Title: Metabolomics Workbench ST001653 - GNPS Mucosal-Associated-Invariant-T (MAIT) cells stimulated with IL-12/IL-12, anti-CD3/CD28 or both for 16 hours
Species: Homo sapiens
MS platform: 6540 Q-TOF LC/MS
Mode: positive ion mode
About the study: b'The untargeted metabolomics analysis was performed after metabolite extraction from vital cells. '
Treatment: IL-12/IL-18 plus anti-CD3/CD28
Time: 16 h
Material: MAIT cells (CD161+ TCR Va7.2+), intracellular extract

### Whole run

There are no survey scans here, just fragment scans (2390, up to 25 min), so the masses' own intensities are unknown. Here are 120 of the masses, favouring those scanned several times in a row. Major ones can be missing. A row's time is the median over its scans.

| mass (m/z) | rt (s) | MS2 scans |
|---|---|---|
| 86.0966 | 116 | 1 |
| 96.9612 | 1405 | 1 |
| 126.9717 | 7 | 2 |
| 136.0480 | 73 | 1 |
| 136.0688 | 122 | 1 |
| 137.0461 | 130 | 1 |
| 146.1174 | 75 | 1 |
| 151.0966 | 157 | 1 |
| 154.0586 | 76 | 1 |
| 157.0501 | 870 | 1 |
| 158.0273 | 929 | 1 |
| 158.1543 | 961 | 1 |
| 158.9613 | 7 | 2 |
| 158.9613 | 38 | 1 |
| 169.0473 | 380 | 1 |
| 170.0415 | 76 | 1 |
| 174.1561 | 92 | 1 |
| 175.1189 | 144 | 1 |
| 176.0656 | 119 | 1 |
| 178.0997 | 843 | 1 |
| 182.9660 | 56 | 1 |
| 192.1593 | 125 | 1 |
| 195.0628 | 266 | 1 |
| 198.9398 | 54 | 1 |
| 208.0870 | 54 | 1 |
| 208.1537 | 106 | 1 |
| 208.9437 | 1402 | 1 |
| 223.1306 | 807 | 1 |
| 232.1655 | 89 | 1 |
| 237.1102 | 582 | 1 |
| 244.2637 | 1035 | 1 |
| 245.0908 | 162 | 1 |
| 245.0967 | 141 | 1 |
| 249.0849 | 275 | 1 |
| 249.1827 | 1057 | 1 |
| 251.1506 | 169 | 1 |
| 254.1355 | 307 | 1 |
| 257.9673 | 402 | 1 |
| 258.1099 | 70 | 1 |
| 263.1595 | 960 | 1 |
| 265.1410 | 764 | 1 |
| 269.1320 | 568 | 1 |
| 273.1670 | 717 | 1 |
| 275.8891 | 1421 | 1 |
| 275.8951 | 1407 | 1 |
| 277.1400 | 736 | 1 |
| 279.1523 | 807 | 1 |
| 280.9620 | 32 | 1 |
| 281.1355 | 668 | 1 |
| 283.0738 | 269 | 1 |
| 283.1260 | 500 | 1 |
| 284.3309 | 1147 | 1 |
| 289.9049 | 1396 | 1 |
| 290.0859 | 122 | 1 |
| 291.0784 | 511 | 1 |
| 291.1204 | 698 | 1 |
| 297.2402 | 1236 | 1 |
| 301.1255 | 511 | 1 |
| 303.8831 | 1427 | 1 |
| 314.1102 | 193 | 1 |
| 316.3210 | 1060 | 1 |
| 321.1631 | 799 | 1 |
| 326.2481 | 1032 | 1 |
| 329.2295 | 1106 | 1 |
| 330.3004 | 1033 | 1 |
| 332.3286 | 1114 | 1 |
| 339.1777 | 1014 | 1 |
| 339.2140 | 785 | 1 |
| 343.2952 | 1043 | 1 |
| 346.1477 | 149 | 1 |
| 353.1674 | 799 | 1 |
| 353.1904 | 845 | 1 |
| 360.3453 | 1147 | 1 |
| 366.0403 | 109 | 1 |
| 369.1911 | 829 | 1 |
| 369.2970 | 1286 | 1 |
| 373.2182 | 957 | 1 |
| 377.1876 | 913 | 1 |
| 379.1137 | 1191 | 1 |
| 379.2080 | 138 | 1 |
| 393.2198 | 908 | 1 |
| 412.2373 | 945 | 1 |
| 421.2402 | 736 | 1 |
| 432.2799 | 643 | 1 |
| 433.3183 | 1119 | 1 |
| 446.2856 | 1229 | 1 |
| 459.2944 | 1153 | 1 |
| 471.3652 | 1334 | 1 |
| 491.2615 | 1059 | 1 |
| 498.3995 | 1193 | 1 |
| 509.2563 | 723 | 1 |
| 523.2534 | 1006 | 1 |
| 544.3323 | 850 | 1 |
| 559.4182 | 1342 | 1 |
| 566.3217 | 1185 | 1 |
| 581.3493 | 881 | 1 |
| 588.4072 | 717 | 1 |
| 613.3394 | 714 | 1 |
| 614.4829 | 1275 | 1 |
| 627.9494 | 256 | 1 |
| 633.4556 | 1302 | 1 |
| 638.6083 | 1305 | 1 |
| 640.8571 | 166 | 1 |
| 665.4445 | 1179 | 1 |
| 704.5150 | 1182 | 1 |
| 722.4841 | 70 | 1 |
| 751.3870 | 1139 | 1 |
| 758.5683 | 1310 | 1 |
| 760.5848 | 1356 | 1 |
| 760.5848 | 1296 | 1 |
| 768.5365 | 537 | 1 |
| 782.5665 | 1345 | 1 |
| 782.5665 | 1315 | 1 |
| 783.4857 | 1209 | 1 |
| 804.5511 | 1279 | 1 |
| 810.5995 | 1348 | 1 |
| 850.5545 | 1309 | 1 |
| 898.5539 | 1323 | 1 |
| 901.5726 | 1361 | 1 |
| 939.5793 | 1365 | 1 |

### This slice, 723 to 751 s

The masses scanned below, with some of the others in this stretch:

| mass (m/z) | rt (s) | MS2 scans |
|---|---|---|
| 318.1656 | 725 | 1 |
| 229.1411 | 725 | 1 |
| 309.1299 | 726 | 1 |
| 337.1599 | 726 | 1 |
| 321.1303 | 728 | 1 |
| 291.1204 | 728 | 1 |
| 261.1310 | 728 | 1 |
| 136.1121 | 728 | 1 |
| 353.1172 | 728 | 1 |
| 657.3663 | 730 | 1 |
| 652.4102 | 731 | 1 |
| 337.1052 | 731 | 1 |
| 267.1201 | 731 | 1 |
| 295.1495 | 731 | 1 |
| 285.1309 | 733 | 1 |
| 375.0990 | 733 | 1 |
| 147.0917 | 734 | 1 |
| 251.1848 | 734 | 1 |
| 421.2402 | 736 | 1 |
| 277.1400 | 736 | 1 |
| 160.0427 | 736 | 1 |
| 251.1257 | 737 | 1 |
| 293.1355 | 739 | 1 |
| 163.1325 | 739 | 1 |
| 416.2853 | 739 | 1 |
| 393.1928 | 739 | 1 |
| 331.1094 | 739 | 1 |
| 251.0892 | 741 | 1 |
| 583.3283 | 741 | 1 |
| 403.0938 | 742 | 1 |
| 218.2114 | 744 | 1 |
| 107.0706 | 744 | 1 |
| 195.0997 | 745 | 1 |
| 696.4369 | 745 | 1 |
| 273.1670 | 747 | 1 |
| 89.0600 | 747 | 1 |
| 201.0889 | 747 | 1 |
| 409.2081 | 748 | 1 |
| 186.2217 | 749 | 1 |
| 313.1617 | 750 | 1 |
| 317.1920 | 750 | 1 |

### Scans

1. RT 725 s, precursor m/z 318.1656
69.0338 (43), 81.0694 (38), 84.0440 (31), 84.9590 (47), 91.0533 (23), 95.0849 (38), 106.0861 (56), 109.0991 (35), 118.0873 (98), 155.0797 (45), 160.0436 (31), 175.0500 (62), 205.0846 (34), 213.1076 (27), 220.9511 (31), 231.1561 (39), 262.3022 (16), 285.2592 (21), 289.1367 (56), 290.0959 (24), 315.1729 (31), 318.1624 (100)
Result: Low-mass fragments fit 106.0861 C4H12NO2+, 95.0849 C7H11+, 84.0440 C4H6NO+, 81.0694 C6H9+, 69.0338 C4H5O+. Possible markers: 84.0440 (glutamate or glutamine fragment).

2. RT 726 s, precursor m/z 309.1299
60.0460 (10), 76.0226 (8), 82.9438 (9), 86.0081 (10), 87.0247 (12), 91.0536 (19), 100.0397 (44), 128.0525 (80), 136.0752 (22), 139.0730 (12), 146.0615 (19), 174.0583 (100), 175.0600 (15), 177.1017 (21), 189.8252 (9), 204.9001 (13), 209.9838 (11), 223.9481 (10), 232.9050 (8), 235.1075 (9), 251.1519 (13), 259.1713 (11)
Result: Tentative formulas, best first: C12H25N2O3S2+, score 0.10. Low-mass fragments fit 100.0397 C4H6NO2+, 91.0536 C7H7+. Possible markers: 91.0536 (benzyl or tropylium).

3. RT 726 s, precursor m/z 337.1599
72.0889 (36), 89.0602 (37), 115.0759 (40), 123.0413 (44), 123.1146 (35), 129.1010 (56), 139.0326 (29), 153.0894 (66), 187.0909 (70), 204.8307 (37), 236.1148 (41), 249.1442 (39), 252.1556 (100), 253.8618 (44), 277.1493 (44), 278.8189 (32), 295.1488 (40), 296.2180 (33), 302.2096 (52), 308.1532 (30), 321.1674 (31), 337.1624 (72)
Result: Neutral losses: C2H2O to 295.1488. Low-mass fragments fit 115.0759 C6H11O2+, 89.0602 C4H9O2+. Possible markers: 89.0602 (polyethylene glycol unit).

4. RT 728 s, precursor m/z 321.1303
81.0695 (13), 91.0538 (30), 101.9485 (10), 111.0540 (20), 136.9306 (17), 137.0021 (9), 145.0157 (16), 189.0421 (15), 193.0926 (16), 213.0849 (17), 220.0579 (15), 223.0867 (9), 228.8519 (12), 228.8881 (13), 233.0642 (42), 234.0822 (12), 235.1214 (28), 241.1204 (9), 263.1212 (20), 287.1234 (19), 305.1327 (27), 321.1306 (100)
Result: Low-mass fragments fit 91.0538 C7H7+, 81.0695 C6H9+. Possible markers: 91.0538 (benzyl or tropylium).

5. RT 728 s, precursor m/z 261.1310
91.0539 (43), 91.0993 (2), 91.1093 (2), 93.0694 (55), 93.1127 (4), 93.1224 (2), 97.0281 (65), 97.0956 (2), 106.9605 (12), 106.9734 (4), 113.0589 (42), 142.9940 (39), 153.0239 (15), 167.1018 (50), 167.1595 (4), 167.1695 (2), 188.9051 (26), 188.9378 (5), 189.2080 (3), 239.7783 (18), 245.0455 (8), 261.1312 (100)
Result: Low-mass fragments fit 93.0694 C7H9+, 91.0539 C7H7+. Possible markers: 91.0539 (benzyl or tropylium).

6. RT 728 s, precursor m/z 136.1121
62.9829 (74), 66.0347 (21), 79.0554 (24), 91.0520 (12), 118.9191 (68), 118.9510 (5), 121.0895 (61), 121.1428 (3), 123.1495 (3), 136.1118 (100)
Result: The ion is C9H14N+.

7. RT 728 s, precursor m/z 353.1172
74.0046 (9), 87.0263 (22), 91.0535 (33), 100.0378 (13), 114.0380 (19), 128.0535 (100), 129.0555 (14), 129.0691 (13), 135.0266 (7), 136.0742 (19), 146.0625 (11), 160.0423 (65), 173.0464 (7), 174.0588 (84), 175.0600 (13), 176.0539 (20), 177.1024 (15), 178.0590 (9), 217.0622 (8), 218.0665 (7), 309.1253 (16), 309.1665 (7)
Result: [M+H]+ of C16H20N2O5S; best candidate, uncertain: Benzylpenicilloic acid, CC1(C)SC(C(NC(=O)Cc2ccccc2)C(=O)O)NC1C(=O)O. Confidence 0.66. Likely class: Carboxylic acids and derivatives.
Structure candidates for C16H20N2O5S [M+H]+, most likely first:
  Benzylpenicilloic acid, CC1(C)SC(C(NC(=O)Cc2ccccc2)C(=O)O)NC1C(=O)O 0.66
  CC1(C)C(C(=O)O)N2C(=O)C(NC(=O)Cc3ccccc3)C2[SH]1O 0.07
  not listed 0.27
Fragment ions:
  309.1253 C15H21N2O3S+ loss of CO2
  177.1024 C10H13N2O+
  174.0588 C7H12NO2S+
  160.0423 C6H10NO2S+
  146.0625 C6H12NOS+
  135.0266 C8H7S+
  129.0691 C10H9+
  128.0535 C6H10NS+
  114.0380 C5H8NS+
  91.0535 C7H7+
  87.0263 C4H7S+

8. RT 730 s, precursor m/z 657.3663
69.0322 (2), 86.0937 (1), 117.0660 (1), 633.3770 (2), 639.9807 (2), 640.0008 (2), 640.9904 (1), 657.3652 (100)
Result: The ion is C28H58NaO15+. This ion alone may not settle the call.

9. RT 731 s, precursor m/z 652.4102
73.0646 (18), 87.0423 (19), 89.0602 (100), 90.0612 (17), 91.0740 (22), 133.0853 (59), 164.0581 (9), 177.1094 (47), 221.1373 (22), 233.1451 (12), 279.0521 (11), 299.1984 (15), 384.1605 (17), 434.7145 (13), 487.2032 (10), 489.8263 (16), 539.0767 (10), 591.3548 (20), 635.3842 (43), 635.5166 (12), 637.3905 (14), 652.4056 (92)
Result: Neutral losses: NH3 to 635.3842. Low-mass fragments fit 89.0602 C4H9O2+. Possible markers: 89.0602 (polyethylene glycol unit).

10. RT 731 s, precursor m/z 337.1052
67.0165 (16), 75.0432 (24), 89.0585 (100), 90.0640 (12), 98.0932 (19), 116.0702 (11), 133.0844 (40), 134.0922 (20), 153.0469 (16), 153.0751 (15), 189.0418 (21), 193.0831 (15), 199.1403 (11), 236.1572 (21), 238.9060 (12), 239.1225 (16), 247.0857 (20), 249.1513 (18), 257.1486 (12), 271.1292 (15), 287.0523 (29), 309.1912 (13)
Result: Neutral losses: SO3 to 257.1486. Low-mass fragments fit 116.0702 C5H10NO2+.

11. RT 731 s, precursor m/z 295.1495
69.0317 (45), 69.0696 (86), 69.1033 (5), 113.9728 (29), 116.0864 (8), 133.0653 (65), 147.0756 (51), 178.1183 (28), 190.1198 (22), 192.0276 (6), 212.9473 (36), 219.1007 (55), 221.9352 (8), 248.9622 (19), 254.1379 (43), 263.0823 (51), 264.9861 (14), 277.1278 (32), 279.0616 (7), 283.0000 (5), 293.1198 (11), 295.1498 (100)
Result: Low-mass fragments fit 147.0756 C5H11N2O3+, 69.0696 C5H9+.

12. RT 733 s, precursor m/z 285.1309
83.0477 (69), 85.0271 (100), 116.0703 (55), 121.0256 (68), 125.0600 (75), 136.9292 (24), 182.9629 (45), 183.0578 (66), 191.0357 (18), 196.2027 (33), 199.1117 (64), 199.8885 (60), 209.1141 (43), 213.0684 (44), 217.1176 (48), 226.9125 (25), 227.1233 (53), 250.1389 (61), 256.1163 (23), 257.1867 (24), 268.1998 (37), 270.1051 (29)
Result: Low-mass fragments fit 116.0703 C5H10NO2+.

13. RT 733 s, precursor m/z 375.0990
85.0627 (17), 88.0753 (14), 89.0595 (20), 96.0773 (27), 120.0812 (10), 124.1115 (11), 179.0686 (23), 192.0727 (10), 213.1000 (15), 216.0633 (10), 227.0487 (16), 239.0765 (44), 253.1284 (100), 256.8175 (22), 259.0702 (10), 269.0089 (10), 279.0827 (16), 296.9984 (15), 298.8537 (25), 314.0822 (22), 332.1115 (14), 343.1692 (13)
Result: Elutes with scan 7, and the two masses fit one molecule, C16H20N2O5S, as [M+H]+ there and [M+Na]+ here. That would make the ion C16H20N2NaO5S+.

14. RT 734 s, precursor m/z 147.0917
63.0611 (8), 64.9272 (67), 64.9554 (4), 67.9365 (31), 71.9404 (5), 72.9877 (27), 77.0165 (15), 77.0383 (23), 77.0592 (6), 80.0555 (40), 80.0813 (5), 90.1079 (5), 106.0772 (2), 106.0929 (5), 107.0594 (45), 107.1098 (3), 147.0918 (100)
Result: Best ion formula, uncertain: C9H11N2+. A better scan would help confirm this. Some main peaks are unassigned, so the spectrum may be mixed.

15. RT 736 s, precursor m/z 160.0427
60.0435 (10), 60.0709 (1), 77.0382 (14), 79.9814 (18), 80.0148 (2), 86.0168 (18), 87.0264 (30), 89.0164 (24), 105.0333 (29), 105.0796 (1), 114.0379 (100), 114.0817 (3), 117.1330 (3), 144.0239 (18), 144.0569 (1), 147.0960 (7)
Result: C6H10NO2S+; most likely C6H9NO2S as [M+H]+. No structure assigned. Confidence 0.92.
Fragment ions:
  114.0379 C5H8NS+ loss of CH2O2
  87.0264 C4H7S+ loss of C2H3NO2
  77.0382 C6H5+
  60.0435 C2H6NO+ loss of C4H4OS

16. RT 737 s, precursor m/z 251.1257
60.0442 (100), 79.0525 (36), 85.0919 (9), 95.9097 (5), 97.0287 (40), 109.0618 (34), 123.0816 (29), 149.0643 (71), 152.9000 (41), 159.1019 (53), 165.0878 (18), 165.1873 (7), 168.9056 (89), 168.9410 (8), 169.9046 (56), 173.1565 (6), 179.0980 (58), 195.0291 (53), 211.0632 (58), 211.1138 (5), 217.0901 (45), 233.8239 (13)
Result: Best ion formula, uncertain: C12H20NaO4+. A better scan would help confirm this. Some main peaks are unassigned, so the spectrum may be mixed.

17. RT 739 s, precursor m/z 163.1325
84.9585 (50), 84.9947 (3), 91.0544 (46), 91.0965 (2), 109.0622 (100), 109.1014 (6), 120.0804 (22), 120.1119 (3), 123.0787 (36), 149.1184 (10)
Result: No confident match or formula.

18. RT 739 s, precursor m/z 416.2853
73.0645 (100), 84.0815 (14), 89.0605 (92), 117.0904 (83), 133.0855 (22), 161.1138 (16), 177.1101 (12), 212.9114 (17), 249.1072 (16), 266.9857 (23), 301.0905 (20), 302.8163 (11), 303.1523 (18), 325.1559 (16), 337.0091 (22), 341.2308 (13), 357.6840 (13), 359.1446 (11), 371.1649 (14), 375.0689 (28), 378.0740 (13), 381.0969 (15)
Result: C18H42NO9+; most likely C18H38O9 as [M+NH4]+. No structure assigned. Confidence 0.75. Likely class: Organooxygen compounds.
Structure candidates for C18H38O9 [M+NH4]+, most likely first:
  3,6,9,12,15,18,21,24-octaoxahexacosan-1-ol, CCOCCOCCOCCOCCOCCOCCOCCOCCO 0.40
  COCCOCCCOCCOCCOCCOCCOCCOCCO 0.03
  not listed 0.57
Fragment ions:
  133.0855 C6H13O3+
  117.0904 C6H13O2+
  89.0605 C4H9O2+
  73.0645 C4H9O+

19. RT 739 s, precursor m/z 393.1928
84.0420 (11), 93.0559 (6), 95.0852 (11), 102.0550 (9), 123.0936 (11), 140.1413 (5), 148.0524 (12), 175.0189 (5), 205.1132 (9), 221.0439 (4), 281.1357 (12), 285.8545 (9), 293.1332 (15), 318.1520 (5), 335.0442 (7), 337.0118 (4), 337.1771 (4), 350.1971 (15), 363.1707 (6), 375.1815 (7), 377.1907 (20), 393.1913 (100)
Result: Neutral losses: H2O to 375.1815. Low-mass fragments fit 102.0550 C4H8NO2+, 95.0852 C7H11+.

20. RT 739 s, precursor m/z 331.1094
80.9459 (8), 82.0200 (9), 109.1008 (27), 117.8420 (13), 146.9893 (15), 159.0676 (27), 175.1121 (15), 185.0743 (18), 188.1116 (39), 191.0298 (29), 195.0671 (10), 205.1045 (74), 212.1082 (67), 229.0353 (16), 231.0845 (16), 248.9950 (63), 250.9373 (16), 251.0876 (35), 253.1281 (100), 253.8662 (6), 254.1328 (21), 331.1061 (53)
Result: Low-mass fragments fit 109.1008 C8H13+.

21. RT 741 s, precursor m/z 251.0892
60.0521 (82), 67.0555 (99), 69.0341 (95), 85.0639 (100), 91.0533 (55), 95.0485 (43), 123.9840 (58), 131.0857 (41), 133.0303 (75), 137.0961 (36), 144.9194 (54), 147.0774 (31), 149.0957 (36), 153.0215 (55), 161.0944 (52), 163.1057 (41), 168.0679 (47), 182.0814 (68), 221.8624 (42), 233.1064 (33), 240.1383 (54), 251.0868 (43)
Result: Best ion formula, uncertain: C11H16NaO5+.

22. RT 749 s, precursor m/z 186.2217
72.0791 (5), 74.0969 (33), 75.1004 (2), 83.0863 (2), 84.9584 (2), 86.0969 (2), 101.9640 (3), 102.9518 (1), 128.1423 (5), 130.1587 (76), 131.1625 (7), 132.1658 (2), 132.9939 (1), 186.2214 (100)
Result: The ion is C12H28N+. Confidence 0.99. Likely class: Organonitrogen compounds.
Fragment ions:
  186.2214 C12H28N+ (precursor)
  130.1587 C8H20N+ loss of C4H8
  74.0969 C4H12N+

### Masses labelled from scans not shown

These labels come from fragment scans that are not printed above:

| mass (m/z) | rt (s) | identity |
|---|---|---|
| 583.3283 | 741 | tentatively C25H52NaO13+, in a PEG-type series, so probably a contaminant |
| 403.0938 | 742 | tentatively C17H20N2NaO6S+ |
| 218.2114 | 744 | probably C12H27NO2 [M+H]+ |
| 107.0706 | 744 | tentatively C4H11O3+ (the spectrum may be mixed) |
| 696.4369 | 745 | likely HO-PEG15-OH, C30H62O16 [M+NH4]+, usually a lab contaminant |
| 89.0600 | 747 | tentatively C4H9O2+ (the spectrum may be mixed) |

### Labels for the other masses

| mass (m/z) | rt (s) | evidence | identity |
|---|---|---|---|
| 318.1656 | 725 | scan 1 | unlabelled |
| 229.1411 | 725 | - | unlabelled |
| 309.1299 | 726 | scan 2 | unlabelled |
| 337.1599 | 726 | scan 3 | unlabelled |
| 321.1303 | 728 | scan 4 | unlabelled |
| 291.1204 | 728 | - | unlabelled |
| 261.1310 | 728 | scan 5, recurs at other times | unlabelled (perhaps background, or a peak's tail) |
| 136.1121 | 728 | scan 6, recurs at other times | probably C9H14N+ (perhaps background, or a peak's tail) |
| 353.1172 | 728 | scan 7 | tentatively Benzylpenicilloic acid, C16H20N2O5S [M+H]+ |
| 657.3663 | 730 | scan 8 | probably C28H58NaO15+ |
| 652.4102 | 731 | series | probably an ethoxylated polymer, one of a series with steps of C2H4O |
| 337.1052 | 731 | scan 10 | unlabelled |
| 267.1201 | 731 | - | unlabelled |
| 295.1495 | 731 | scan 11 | unlabelled |
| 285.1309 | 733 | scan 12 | unlabelled |
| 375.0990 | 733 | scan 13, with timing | probably [M+Na]+ of the molecule that gives 353.1172 (tentatively Benzylpenicilloic acid) |
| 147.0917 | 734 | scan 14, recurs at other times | tentatively C9H11N2+ (the spectrum may be mixed) (perhaps background, or a peak's tail) |
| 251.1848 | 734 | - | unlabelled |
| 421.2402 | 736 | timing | probably [M+Na]+ of the molecule that gives 416.2853 (C18H38O9) |
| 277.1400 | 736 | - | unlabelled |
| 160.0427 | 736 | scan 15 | probably C6H9NO2S [M+H]+ |
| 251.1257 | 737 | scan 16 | tentatively C12H20NaO4+ (the spectrum may be mixed) |
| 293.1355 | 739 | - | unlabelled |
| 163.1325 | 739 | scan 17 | unlabelled |
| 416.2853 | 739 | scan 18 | probably C18H38O9 [M+NH4]+ |
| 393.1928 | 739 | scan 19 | unlabelled |
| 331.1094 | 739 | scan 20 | unlabelled |
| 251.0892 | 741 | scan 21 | tentatively C11H16NaO5+ |
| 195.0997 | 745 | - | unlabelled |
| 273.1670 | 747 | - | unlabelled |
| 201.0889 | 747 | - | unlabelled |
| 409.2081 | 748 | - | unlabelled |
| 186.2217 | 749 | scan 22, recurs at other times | C12H28N+ (perhaps background, or a peak's tail) |
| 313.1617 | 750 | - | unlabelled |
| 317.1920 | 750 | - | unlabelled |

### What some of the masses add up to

- At 728 s, 2 masses probably come from one molecule, tentatively Benzylpenicilloic acid (C16H20N2O5S): 353.1172 [M+H]+ and 375.0990 [M+Na]+.
- At 739 s, 2 masses probably come from one molecule, C18H38O9: 416.2853 [M+NH4]+ and 421.2402 [M+Na]+.